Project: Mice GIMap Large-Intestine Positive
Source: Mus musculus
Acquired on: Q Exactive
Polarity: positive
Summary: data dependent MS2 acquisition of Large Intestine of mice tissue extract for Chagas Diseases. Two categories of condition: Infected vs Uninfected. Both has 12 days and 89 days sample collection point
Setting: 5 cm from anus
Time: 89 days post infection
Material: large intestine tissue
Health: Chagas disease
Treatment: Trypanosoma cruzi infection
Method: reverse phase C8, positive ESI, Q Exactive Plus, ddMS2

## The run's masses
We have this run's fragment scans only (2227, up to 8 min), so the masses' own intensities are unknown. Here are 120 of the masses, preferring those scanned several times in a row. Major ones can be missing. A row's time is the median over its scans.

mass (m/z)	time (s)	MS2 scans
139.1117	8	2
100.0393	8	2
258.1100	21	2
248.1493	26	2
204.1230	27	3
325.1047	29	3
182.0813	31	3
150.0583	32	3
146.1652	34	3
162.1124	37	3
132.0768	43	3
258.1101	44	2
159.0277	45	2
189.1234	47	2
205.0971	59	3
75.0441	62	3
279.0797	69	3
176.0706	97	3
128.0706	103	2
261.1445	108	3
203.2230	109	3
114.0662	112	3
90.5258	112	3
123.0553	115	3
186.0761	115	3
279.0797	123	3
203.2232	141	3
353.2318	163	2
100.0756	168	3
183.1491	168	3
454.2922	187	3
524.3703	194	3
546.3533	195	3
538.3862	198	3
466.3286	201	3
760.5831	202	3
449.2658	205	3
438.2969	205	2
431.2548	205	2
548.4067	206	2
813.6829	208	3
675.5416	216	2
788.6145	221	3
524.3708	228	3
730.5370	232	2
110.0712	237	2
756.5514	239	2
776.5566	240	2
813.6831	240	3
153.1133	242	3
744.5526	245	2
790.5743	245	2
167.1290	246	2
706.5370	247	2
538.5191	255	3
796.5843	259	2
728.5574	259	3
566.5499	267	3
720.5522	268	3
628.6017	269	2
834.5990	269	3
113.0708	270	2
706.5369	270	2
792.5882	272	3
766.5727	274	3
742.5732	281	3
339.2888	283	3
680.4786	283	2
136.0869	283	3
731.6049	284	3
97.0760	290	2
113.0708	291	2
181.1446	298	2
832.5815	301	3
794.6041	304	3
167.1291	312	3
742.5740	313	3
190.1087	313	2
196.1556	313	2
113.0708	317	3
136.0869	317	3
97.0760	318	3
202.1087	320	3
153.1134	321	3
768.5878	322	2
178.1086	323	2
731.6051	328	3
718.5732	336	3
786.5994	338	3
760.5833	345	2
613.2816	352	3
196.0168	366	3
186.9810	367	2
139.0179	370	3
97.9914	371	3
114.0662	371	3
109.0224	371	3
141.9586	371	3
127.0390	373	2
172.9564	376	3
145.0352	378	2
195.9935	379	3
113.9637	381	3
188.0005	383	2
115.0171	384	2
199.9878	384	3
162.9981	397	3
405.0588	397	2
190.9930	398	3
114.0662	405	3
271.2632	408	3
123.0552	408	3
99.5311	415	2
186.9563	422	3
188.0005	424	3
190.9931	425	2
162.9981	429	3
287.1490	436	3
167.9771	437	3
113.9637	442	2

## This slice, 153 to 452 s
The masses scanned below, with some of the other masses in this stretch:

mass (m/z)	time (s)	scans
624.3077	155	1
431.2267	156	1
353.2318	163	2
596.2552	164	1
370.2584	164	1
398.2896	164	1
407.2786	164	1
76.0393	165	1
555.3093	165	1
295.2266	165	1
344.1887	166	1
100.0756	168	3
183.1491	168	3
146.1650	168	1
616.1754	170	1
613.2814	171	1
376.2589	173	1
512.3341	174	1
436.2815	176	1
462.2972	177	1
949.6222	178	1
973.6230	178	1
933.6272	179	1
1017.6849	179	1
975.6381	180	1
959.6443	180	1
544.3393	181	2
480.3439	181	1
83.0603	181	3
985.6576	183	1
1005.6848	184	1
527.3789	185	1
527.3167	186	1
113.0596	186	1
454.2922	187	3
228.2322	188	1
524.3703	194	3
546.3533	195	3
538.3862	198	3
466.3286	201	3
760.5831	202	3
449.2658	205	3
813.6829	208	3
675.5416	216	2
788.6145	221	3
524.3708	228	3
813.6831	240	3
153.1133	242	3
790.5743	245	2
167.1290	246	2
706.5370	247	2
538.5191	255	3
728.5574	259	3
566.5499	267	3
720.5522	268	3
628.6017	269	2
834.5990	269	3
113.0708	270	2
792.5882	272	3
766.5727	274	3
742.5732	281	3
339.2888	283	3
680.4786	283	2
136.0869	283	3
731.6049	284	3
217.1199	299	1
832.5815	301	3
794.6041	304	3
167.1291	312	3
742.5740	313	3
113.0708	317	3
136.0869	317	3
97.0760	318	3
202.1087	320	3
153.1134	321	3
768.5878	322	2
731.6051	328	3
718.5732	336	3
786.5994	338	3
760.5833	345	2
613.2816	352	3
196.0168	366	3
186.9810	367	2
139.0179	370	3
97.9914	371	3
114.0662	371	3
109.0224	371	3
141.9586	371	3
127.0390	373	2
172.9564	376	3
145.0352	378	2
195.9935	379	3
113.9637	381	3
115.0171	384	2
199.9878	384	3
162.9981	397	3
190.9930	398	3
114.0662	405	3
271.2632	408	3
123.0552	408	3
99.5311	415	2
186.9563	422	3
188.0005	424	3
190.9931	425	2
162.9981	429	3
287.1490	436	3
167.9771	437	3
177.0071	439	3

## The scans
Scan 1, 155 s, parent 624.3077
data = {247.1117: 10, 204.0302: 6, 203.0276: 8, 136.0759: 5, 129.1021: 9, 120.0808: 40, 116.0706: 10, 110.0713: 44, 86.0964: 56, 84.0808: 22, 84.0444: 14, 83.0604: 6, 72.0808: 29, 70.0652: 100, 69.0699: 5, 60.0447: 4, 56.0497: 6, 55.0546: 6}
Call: Small ions: 129.1021 C6H13N2O+, 120.0808 C8H10N+, 116.0706 C5H10NO2+, 110.0713 C5H8N3+, 86.0964 C5H12N+, 84.0808 C5H10N+, 84.0444 C4H6NO+, 83.0604 C4H7N2+, 72.0808 C4H10N+, 70.0652 C4H8N+, 56.0497 C3H6N+, 55.0546 C4H7+. Candidate ion formulas, none certain: C25H46N5O13+, score 0.10. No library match.

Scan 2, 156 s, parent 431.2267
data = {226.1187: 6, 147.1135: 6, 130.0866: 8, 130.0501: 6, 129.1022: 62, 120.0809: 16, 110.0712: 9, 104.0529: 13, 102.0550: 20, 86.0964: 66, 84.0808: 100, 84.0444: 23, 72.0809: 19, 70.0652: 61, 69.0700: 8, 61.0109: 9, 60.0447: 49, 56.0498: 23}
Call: Small ions: 130.0866 C6H12NO2+, 130.0501 C5H8NO3+, 129.1022 C6H13N2O+, 120.0809 C8H10N+, 110.0712 C5H8N3+, 102.0550 C4H8NO2+, 86.0964 C5H12N+, 84.0808 C5H10N+, 84.0444 C4H6NO+, 72.0809 C4H10N+, 70.0652 C4H8N+, 69.0700 C5H9+, 60.0447 C2H6NO+, 56.0498 C3H6N+. Formula: undetermined. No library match.

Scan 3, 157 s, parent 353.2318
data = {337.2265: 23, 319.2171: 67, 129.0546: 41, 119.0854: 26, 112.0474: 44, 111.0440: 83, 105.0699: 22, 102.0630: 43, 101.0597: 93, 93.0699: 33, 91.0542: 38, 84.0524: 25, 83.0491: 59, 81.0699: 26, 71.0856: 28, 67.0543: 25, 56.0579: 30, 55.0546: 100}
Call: Small ions: 129.0546 C6H9O3+, 119.0854 C9H11+, 111.0440 C6H7O2+, 105.0699 C8H9+, 101.0597 C5H9O2+, 93.0699 C7H9+, 91.0542 C7H7+, 83.0491 C5H7O+, 81.0699 C6H9+, 71.0856 C5H11+, 67.0543 C5H7+, 55.0546 C4H7+. Formula: undetermined. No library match.

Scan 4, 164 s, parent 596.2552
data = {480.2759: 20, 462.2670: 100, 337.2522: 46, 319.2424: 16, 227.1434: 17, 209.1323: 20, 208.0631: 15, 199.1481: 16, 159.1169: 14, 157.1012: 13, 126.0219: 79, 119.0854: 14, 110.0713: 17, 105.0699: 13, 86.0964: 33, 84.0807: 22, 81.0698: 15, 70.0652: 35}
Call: Ion formula probably C26H46NO10S2+. Estimated probability 0.90. Class: Steroids and steroid derivatives.
Fragment ions:
337.2522: C24H33O+
319.2424: C24H31+
227.1434: C16H19O+
209.1323: C16H17+
208.0631: C7H14NO4S+
199.1481: C15H19+
159.1169: C12H15+
157.1012: C12H13+
126.0219: C2H8NO3S+
119.0854: C9H11+
105.0699: C8H9+
86.0964: C5H12N+
84.0807: C5H10N+
81.0698: C6H9+
70.0652: C4H8N+

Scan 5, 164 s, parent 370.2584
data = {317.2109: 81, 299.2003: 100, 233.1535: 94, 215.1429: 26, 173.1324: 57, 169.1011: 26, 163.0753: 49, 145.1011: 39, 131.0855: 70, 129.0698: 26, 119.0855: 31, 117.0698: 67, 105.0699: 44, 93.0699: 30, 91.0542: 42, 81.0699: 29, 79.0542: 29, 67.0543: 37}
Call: [M+NH4]+ of C20H32O5: Prostaglandin E2, CCCCCC(O)C=CC1C(O)CC(=O)C1CC=CCCCC(=O)O, or an isomer much like it. Estimated probability 0.90. Class: Fatty Acyls.
Structure candidates for C20H32O5 [M+NH4]+, most likely first:
Prostaglandin E2, CCCCCC(O)C=CC1C(O)CC(=O)C1CC=CCCCC(=O)O: 0.34
PGI2, CCCCCC(O)C=CC1C(O)CC2OC(=CCCCC(=O)O)CC21: 0.06
CCCCCC=CCC(O)C=CC1C(=O)CC(O)C1CCCC(=O)O: 0.06
CCCCC(O)CC=CC1C(O)CC(=O)C1CC=CCCCC(=O)O: 0.04
CCCCCC(O)C=CC1C(O)CC2OCC(=CCCCC(=O)O)C21: 0.03
other: 0.47
Fragment ions:
317.2109: C20H29O3+
299.2003: C20H27O2+
173.1324: C13H17+
169.1011: C13H13+
163.0753: C10H11O2+
145.1011: C11H13+
131.0855: C10H11+
129.0698: C10H9+
119.0855: C9H11+
117.0698: C9H9+
105.0699: C8H9+
93.0699: C7H9+
91.0542: C7H7+
81.0699: C6H9+
79.0542: C6H7+
67.0543: C5H7+

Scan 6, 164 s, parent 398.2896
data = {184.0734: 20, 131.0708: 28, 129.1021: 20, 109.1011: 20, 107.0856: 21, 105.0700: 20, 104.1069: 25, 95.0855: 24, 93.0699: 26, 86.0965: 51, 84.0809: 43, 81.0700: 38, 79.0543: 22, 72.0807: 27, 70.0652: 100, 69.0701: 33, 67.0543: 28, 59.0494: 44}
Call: Ion formula probably C22H40NO5+. Estimated probability 0.88.
Fragment ions:
131.0708: C6H11O3+
109.1011: C8H13+
107.0856: C8H11+
105.0700: C8H9+
95.0855: C7H11+
93.0699: C7H9+
81.0700: C6H9+
79.0543: C6H7+
69.0701: C5H9+
67.0543: C5H7+
59.0494: C3H7O+

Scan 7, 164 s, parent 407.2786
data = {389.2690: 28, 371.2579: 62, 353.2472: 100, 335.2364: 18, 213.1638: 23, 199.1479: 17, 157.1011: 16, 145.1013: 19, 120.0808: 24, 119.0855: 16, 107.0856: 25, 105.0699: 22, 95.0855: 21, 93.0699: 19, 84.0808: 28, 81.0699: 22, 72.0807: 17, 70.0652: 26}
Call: Mass differences fit H2O to 389.2690, 2 H2O to 371.2579, 3 H2O to 353.2472. Small ions: 157.1011 C12H13+, 145.1013 C11H13+, 120.0808 C8H10N+, 119.0855 C9H11+, 107.0856 C8H11+, 105.0699 C8H9+, 95.0855 C7H11+, 93.0699 C7H9+, 84.0808 C5H10N+, 81.0699 C6H9+, 72.0807 C4H10N+, 70.0652 C4H8N+. Formula: undetermined. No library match.

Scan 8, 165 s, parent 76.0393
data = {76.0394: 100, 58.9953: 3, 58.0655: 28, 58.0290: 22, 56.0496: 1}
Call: C2H6NO2+; most likely C2H5NO2 as [M+H]+. No structure assigned.

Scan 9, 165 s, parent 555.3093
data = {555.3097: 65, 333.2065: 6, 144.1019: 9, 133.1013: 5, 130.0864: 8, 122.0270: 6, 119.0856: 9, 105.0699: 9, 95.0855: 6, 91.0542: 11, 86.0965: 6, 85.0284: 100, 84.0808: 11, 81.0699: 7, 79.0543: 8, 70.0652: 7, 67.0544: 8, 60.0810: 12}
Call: Candidate ion formulas, none certain: C28H47N2O7S+, score 0.73. Assuming C28H47N2O7S+: assigned ions: 333.2065 C20H29O4+, 144.1019 C7H14NO2+, 133.1013 C10H13+, 130.0864 C6H12NO2+, 122.0270 C3H8NO2S+, 119.0856 C9H11+, 105.0699 C8H9+, 95.0855 C7H11+, 91.0542 C7H7+, 86.0965 C5H12N+, 85.0284 C4H5O2+, 84.0808 C5H10N+, 81.0699 C6H9+, 79.0543 C6H7+, 70.0652 C4H8N+, 67.0544 C5H7+, 60.0810 C3H10N+. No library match.

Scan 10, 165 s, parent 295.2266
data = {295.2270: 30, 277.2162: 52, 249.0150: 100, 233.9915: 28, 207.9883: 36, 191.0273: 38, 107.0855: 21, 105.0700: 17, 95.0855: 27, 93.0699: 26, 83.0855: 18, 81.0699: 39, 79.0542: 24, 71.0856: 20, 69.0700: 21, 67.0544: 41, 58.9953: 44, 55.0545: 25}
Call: Composition C18H31O3+; not identified further. Estimated probability 1.00.
Fragment ions:
295.2270: C18H31O3+ precursor
277.2162: C18H29O2+
107.0855: C8H11+
105.0700: C8H9+
95.0855: C7H11+
93.0699: C7H9+
83.0855: C6H11+
81.0699: C6H9+
79.0542: C6H7+
71.0856: C5H11+
69.0700: C5H9+
67.0544: C5H7+
55.0545: C4H7+

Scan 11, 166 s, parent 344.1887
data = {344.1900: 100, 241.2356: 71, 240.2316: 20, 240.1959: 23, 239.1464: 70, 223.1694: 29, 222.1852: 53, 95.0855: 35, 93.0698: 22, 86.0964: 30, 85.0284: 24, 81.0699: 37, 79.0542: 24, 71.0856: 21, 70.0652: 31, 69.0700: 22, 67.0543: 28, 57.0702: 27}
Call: Ion formula probably C17H30NO4S+. Estimated probability 0.69.
Fragment ions:
344.1900: C17H30NO4S+ precursor
240.2316: C15H30NO+
240.1959: C14H26NO2+
239.1464: C14H23OS+
223.1694: C14H23O2+
222.1852: C14H24NO+
95.0855: C7H11+
93.0698: C7H9+
86.0964: C5H12N+
85.0284: C4H5O2+
81.0699: C6H9+
79.0542: C6H7+
71.0856: C5H11+
70.0652: C4H8N+
69.0700: C5H9+
67.0543: C5H7+
57.0702: C4H9+

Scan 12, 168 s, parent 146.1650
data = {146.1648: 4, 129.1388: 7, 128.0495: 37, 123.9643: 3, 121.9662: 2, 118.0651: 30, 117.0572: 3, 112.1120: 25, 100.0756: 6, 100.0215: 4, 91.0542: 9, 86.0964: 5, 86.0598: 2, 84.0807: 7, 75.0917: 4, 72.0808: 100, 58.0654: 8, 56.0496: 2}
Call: [M+H]+ of C7H19N3; probably spermidine, NCCCCNCCCN or a near isomer. Estimated probability 0.88. Class: Organonitrogen compounds.
Structure candidates for C7H19N3 [M+H]+, most likely first:
spermidine, NCCCCNCCCN: 0.48
other: 0.52
Fragment ions:
146.1648: C7H20N3+ precursor
129.1388: C7H17N2+
86.0964: C5H12N+
75.0917: C3H11N2+
72.0808: C4H10N+
58.0654: C3H8N+

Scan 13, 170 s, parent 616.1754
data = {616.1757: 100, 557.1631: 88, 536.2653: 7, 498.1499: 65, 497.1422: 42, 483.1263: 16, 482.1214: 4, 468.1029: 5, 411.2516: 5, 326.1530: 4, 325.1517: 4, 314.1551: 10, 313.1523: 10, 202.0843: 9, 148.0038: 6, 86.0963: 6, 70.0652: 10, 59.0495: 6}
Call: Small ions: 86.0963 C5H12N+, 70.0652 C4H8N+, 59.0495 C3H7O+. Formula: undetermined. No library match.

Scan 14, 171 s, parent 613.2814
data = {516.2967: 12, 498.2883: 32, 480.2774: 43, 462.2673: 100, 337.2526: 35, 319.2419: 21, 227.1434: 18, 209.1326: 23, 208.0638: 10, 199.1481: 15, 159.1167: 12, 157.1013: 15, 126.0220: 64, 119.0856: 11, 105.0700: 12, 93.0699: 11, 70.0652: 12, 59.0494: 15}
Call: Composition C26H49N2O10S2+; not identified further. Estimated probability 0.97. Class: Steroids and steroid derivatives.
Fragment ions:
227.1434: C16H19O+
208.0638: C7H14NO4S+
199.1481: C15H19+
159.1167: C12H15+
157.1013: C12H13+
126.0220: C2H8NO3S+
119.0856: C9H11+
105.0700: C8H9+
93.0699: C7H9+
70.0652: C4H8N+
59.0494: C3H7O+

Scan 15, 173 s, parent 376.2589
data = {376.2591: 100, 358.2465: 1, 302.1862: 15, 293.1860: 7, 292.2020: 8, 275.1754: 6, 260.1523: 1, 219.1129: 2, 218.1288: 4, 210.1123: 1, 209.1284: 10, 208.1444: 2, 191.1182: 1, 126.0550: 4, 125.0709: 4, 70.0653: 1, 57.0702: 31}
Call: [M+H]+ of C21H33N3O3, probably CC(C)(C)C(=O)Nc1cc(NC(=O)C(C)(C)C)cc(NC(=O)C(C)(C)C)c1. Estimated probability 0.75. Class: Benzene and substituted derivatives.
Structure candidates for C21H33N3O3 [M+H]+, most likely first:
CC(C)(C)C(=O)Nc1cc(NC(=O)C(C)(C)C)cc(NC(=O)C(C)(C)C)c1: 0.75
other: 0.25
Fragment ions:
376.2591: C21H34N3O3+ precursor
302.1862: C17H24N3O2+
293.1860: C16H25N2O3+
292.2020: C16H26N3O2+ (piece *Nc1cc(NC(=O)C(C)(C)C)cc(NC(=O)C(C)(C)C)c1)
275.1754: C16H23N2O2+ (piece *c1cc(NC(=O)C(C)(C)C)cc(NC(=O)C(C)(C)C)c1)
219.1129: C12H15N2O2+
218.1288: C12H16N3O+
209.1284: C11H17N2O2+
208.1444: C11H18N3O+
126.0550: C6H8NO2+
125.0709: C6H9N2O+
57.0702: C4H9+ (piece *C(C)(C)C)

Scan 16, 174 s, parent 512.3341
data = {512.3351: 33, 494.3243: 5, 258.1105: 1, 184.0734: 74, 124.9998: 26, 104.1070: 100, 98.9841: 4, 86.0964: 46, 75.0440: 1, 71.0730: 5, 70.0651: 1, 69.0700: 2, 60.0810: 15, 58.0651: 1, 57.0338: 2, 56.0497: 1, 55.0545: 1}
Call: Tentatively the lipid LPC 16:0;O (C24H50NO8P, [M+H]+). Estimated probability 0.98.
Fragment ions:
512.3351: C24H51NO8P+ precursor
494.3243: C24H49NO7P+
184.0734: C5H15NO4P+
124.9998: C2H6O4P+
104.1070: C5H14NO+
86.0964: C5H12N+
60.0810: C3H10N+

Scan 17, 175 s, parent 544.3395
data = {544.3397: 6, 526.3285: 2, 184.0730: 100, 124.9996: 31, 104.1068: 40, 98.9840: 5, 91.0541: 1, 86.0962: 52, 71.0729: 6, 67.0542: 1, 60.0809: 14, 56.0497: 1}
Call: Ion formula probably C26H52NNaO7P+. Estimated probability 0.85. Class: Glycerophospholipids. Another ion of the same compound would help confirm this.
Fragment ions:
544.3397: C26H52NNaO7P+ precursor
104.1068: C5H14NO+
86.0962: C5H12N+
60.0809: C3H10N+

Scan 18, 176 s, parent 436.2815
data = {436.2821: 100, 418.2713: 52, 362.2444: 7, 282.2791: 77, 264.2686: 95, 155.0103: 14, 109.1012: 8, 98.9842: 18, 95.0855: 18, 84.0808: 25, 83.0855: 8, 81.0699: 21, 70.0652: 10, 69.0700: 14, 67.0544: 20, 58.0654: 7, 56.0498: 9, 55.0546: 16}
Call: Likely the lipid LPE O-16:2 (C21H42NO6P, [M+H]+). Estimated probability 0.76.
Fragment ions:
436.2821: C21H43NO6P+ precursor
418.2713: C21H41NO5P+
362.2444: C18H37NO4P+
282.2791: C18H36NO+
264.2686: C18H34N+
155.0103: C3H8O5P+
109.1012: C8H13+
98.9842: H4O4P+
95.0855: C7H11+
84.0808: C5H10N+
83.0855: C6H11+
81.0699: C6H9+
70.0652: C4H8N+
69.0700: C5H9+
67.0544: C5H7+
58.0654: C3H8N+
56.0498: C3H6N+
55.0546: C4H7+

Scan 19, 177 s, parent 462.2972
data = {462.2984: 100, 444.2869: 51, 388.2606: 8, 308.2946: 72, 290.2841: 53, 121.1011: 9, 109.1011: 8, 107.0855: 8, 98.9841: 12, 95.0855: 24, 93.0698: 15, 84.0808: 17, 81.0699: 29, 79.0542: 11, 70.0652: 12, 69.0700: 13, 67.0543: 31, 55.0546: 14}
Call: Likely the lipid LPE O-18:3 (C23H44NO6P, [M+H]+). Estimated probability 0.85.
Fragment ions:
462.2984: C23H45NO6P+ precursor
444.2869: C23H43NO5P+
388.2606: C20H39NO4P+
308.2946: C20H38NO+
290.2841: C20H36N+
121.1011: C9H13+
109.1011: C8H13+
107.0855: C8H11+
98.9841: H4O4P+
95.0855: C7H11+
93.0698: C7H9+
84.0808: C5H10N+
81.0699: C6H9+
79.0542: C6H7+
70.0652: C4H8N+
69.0700: C5H9+
67.0543: C5H7+
55.0546: C4H7+

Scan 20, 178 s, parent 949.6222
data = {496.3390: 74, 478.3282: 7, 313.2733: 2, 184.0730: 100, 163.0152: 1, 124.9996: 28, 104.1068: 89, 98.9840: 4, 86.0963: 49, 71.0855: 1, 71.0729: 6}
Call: Small ions: 104.1068 C5H14NO+, 86.0963 C5H12N+. Formula: undetermined. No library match.

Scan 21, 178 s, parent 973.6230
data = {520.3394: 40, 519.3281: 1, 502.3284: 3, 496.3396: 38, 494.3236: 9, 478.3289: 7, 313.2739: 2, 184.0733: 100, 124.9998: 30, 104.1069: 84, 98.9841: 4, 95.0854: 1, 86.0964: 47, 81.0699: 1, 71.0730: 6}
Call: Small ions: 104.1069 C5H14NO+, 86.0964 C5H12N+. Formula: undetermined. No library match.

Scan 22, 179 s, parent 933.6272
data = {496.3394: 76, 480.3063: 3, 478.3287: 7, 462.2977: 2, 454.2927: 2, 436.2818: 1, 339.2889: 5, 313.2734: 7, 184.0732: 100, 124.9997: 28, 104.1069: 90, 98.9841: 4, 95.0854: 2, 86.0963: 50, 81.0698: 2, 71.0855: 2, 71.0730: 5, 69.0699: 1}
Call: Small ions: 104.1069 C5H14NO+, 86.0963 C5H12N+. Formula: undetermined. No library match.

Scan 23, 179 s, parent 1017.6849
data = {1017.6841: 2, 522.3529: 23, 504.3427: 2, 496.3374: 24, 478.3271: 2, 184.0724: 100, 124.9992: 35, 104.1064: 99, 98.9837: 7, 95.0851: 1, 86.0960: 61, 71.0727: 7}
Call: Small ions: 104.1064 C5H14NO+, 86.0960 C5H12N+. Formula: undetermined. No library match.

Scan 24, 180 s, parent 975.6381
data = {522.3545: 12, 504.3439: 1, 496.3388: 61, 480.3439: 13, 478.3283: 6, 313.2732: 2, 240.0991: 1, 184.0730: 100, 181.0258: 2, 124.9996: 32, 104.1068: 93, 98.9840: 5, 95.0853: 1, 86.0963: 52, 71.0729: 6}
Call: Small ions: 104.1068 C5H14NO+, 86.0963 C5H12N+. Formula: undetermined. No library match.

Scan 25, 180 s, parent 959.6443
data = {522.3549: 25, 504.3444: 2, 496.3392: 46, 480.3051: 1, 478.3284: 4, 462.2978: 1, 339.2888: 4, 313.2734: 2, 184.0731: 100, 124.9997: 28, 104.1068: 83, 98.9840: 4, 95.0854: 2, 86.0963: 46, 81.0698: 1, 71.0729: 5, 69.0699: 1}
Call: Small ions: 104.1068 C5H14NO+, 86.0963 C5H12N+. Formula: undetermined. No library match.

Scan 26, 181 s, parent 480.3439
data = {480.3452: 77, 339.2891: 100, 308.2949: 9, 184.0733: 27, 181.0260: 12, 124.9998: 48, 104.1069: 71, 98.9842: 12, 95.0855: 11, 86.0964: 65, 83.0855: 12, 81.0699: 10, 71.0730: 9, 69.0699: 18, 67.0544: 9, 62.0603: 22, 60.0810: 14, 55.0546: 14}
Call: Likely the lipid LPC O-16:1 (C24H50NO6P, [M+H]+). Estimated probability 0.85.
Fragment ions:
480.3452: C24H51NO6P+ precursor
339.2891: C21H39O3+
308.2949: C20H38NO+
184.0733: C5H15NO4P+
181.0260: C5H10O5P+
124.9998: C2H6O4P+
104.1069: C5H14NO+
98.9842: H4O4P+
95.0855: C7H11+
86.0964: C5H12N+
83.0855: C6H11+
81.0699: C6H9+
69.0699: C5H9+
67.0544: C5H7+
62.0603: C2H8NO+
60.0810: C3H10N+
55.0546: C4H7+

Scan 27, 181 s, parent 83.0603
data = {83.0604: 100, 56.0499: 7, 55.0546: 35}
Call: C4H7N2+; most likely C4H6N2 as [M+H]+. No structure assigned.

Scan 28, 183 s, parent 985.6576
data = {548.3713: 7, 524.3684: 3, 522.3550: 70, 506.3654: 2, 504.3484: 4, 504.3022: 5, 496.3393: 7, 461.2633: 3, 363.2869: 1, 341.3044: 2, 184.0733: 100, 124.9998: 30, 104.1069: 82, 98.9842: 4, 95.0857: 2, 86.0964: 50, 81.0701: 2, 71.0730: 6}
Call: Small ions: 104.1069 C5H14NO+, 86.0964 C5H12N+. Formula: undetermined. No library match.

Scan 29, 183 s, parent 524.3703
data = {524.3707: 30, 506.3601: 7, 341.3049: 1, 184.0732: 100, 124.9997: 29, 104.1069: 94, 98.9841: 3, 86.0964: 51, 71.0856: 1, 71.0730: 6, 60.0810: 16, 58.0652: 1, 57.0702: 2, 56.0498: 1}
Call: Level 3: LPC 18:0 | C26H54NO7P | [M+H]+. Branching and the place of the chain on the backbone are not determined.
Fragment ions:
524.3707: C26H55NO7P+ precursor
506.3601: C26H53NO6P+
184.0732: C5H15NO4P+
124.9997: C2H6O4P+
104.1069: C5H14NO+
86.0964: C5H12N+
60.0810: C3H10N+

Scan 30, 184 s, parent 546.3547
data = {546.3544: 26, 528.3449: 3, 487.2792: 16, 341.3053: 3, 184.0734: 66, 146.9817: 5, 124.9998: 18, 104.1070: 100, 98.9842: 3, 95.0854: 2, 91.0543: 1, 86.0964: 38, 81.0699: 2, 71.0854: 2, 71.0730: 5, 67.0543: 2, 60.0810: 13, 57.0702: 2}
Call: Elutes with scan 29, and the two masses fit one molecule, C26H54NO7P, as [M+H]+ there and [M+Na]+ here. Going by this scan only: Tentatively the lipid LPC 20:3 (C28H52NO7P, [M+H]+). Estimated probability 0.62.
Fragment ions:
546.3544: C28H53NO7P+ precursor
184.0734: C5H15NO4P+
124.9998: C2H6O4P+
104.1070: C5H14NO+
86.0964: C5H12N+
60.0810: C3H10N+

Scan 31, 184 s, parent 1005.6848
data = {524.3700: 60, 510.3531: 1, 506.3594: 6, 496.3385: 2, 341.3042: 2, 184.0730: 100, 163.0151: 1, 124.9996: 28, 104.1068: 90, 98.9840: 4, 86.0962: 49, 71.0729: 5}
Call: Small ions: 104.1068 C5H14NO+, 86.0962 C5H12N+. Formula: undetermined. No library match.

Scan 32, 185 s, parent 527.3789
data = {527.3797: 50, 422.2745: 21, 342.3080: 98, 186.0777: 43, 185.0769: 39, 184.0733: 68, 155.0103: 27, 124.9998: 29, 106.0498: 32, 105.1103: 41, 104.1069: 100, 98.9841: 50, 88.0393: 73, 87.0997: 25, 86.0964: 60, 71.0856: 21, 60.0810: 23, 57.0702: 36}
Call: Small ions: 106.0498 C3H8NO3+, 104.1069 C5H14NO+, 88.0393 C3H6NO2+, 86.0964 C5H12N+, 71.0856 C5H11+, 60.0810 C3H10N+, 57.0702 C4H9+. Formula: undetermined. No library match.

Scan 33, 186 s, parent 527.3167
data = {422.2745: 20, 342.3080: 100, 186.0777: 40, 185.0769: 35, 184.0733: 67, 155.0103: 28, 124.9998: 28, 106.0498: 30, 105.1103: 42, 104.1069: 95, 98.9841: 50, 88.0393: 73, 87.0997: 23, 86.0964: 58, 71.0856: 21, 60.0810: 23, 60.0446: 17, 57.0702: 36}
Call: Composition C24H49NO9P+; not identified further. Estimated probability 0.93. Class: Glycerophospholipids. The selected precursor is its M+1 isotope peak.

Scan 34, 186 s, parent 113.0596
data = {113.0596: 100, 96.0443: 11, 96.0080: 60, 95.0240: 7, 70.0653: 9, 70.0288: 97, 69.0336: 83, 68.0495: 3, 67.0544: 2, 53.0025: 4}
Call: Composition C6H9O2+; not identified further.

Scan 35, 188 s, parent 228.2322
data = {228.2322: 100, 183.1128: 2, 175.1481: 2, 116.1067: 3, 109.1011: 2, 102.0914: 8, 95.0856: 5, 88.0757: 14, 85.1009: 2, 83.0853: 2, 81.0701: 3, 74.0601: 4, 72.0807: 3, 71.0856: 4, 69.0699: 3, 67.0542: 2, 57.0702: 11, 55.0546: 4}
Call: Tentatively Tetradecanamide, CCCCCCCCCCCCCC(N)=O or a related isomer (C14H29NO, [M+H]+). Estimated probability 0.63.
Fragment ions:
228.2322: C14H30NO+ precursor
116.1067: C6H14NO+
109.1011: C8H13+
102.0914: C5H12NO+
95.0856: C7H11+
88.0757: C4H10NO+
85.1009: C6H13+
83.0853: C6H11+
81.0701: C6H9+
74.0601: C3H8NO+
72.0807: C4H10N+
71.0856: C5H11+
69.0699: C5H9+
67.0542: C5H7+
57.0702: C4H9+
55.0546: C4H7+

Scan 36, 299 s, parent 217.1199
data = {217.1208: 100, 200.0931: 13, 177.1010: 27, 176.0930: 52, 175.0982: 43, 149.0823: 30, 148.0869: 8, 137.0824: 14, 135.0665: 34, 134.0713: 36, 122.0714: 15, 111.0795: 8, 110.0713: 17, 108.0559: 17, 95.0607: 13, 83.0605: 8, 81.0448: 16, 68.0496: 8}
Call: Ion formula probably C10H13N6+. Estimated probability 0.77.
Fragment ions:
217.1208: C10H13N6+ precursor
200.0931: C10H10N5+
177.1010: C8H11N5+•
176.0930: C8H10N5+
175.0982: C9H11N4+
149.0823: C7H9N4+
148.0869: C8H10N3+
137.0824: C6H9N4+
135.0665: C6H7N4+
134.0713: C7H8N3+
122.0714: C6H8N3+
110.0713: C5H8N3+
108.0559: C5H6N3+
95.0607: C5H7N2+
83.0605: C4H7N2+
81.0448: C4H5N2+
68.0496: C4H6N+

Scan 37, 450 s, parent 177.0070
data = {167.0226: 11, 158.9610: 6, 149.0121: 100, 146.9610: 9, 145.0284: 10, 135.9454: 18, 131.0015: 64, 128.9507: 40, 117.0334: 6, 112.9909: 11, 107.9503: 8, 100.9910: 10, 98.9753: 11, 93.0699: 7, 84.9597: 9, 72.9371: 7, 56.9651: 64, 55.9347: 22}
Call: Reads as inorganic or metal-containing ion. Estimated probability 0.80.

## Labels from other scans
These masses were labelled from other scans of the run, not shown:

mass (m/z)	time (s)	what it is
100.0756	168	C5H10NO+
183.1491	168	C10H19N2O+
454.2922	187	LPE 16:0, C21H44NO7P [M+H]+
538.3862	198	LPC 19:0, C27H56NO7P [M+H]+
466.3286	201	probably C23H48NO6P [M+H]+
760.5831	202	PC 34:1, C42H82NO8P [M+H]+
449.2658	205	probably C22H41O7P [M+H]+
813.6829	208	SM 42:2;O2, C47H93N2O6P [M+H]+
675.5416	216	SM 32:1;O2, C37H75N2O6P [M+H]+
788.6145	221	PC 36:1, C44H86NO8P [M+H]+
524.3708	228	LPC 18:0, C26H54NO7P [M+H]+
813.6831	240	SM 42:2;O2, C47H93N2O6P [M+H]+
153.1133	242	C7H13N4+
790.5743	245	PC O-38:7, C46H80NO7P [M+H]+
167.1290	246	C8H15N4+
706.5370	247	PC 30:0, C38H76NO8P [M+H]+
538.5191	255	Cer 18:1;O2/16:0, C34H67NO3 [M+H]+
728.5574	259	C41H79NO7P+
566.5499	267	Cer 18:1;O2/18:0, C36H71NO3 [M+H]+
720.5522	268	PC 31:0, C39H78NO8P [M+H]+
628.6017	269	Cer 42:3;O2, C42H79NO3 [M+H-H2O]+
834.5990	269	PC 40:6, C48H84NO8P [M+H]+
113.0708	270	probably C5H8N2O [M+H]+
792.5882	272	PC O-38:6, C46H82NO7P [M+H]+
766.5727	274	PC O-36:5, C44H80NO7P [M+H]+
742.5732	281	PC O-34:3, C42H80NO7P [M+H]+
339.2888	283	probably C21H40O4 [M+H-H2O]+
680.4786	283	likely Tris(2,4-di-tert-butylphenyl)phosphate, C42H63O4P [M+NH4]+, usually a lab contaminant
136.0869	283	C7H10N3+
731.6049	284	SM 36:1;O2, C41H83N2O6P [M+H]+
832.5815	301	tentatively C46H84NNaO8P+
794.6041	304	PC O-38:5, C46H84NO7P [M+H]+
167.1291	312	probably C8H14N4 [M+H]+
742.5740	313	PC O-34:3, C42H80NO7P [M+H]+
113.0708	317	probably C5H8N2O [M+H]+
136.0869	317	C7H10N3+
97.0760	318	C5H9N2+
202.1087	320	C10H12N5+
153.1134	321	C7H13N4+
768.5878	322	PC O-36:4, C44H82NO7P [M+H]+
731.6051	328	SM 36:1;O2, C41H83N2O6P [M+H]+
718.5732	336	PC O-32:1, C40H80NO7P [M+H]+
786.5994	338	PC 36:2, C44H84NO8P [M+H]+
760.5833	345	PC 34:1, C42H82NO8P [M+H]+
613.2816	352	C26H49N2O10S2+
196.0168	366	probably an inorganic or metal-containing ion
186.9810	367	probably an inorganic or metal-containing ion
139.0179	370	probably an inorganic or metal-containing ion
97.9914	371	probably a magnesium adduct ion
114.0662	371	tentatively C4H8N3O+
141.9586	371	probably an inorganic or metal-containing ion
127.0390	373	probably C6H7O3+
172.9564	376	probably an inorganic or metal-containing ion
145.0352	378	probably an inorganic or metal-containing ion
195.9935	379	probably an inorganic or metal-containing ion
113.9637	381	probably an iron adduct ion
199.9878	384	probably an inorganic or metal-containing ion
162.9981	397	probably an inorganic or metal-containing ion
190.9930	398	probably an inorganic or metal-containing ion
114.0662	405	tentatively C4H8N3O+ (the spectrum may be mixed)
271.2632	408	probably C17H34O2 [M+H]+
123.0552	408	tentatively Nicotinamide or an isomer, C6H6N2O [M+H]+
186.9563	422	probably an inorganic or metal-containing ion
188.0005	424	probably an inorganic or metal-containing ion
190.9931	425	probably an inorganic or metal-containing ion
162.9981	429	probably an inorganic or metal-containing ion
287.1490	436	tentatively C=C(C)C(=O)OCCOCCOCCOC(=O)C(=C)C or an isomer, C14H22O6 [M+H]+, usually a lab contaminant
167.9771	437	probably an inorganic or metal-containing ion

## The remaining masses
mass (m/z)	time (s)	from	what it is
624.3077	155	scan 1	not assigned
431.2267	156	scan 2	not assigned
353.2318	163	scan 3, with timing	probably [M+H]+ of the molecule that gives 370.2584 (Prostaglandin E2 or an isomer)
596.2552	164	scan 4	tentatively C26H46NO10S2+
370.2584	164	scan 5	Prostaglandin E2 or an isomer, C20H32O5 [M+NH4]+
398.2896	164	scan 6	tentatively C22H40NO5+
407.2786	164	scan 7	not assigned
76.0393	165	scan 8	probably C2H5NO2 [M+H]+
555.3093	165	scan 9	not assigned
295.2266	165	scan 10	C18H31O3+
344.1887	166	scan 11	tentatively C17H30NO4S+
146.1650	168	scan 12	likely spermidine or an isomer, C7H19N3 [M+H]+
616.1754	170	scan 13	not assigned
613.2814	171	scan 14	C26H49N2O10S2+
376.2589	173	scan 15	likely CC(C)(C)C(=O)Nc1cc(NC(=O)C(C)(C)C)cc(NC(=O)C(C)(C)C)c1, C21H33N3O3 [M+H]+, usually a lab contaminant
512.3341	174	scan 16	tentatively LPC 16:0;O, C24H50NO8P [M+H]+
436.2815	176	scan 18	likely LPE O-16:2, C21H42NO6P [M+H]+
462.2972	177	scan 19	likely LPE O-18:3, C23H44NO6P [M+H]+
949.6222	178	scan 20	not assigned
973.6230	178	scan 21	not assigned
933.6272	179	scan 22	not assigned
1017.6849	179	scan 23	not assigned
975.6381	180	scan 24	not assigned
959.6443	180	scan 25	not assigned
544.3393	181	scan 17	tentatively C26H52NNaO7P+
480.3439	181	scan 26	likely LPC O-16:1, C24H50NO6P [M+H]+
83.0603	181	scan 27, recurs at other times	probably C4H6N2 [M+H]+ (perhaps background, or a peak's tail)
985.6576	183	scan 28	not assigned
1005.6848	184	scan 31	not assigned
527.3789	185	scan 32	not assigned
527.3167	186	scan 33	perhaps an isotope peak of C24H49NO9P+
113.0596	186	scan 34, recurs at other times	probably C6H9O2+ (perhaps background, or a peak's tail)
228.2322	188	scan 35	tentatively Tetradecanamide or an isomer, C14H29NO [M+H]+, usually a lab contaminant
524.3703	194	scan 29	LPC 18:0, C26H54NO7P [M+H]+
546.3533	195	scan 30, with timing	tentatively LPC 20:3, C28H52NO7P [M+H]+, though it may just be [M+Na]+ of the molecule that gives 524.3703 (LPC 18:0)
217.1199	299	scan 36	tentatively C10H13N6+
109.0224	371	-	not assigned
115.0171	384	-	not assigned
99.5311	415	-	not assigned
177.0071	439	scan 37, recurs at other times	probably an inorganic or metal-containing ion (perhaps background, or a peak's tail)

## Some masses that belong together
- At 164 s, 2 masses probably come from one molecule, Prostaglandin E2 or an isomer (C20H32O5): 370.2584 [M+NH4]+ and 353.2318 [M+H]+.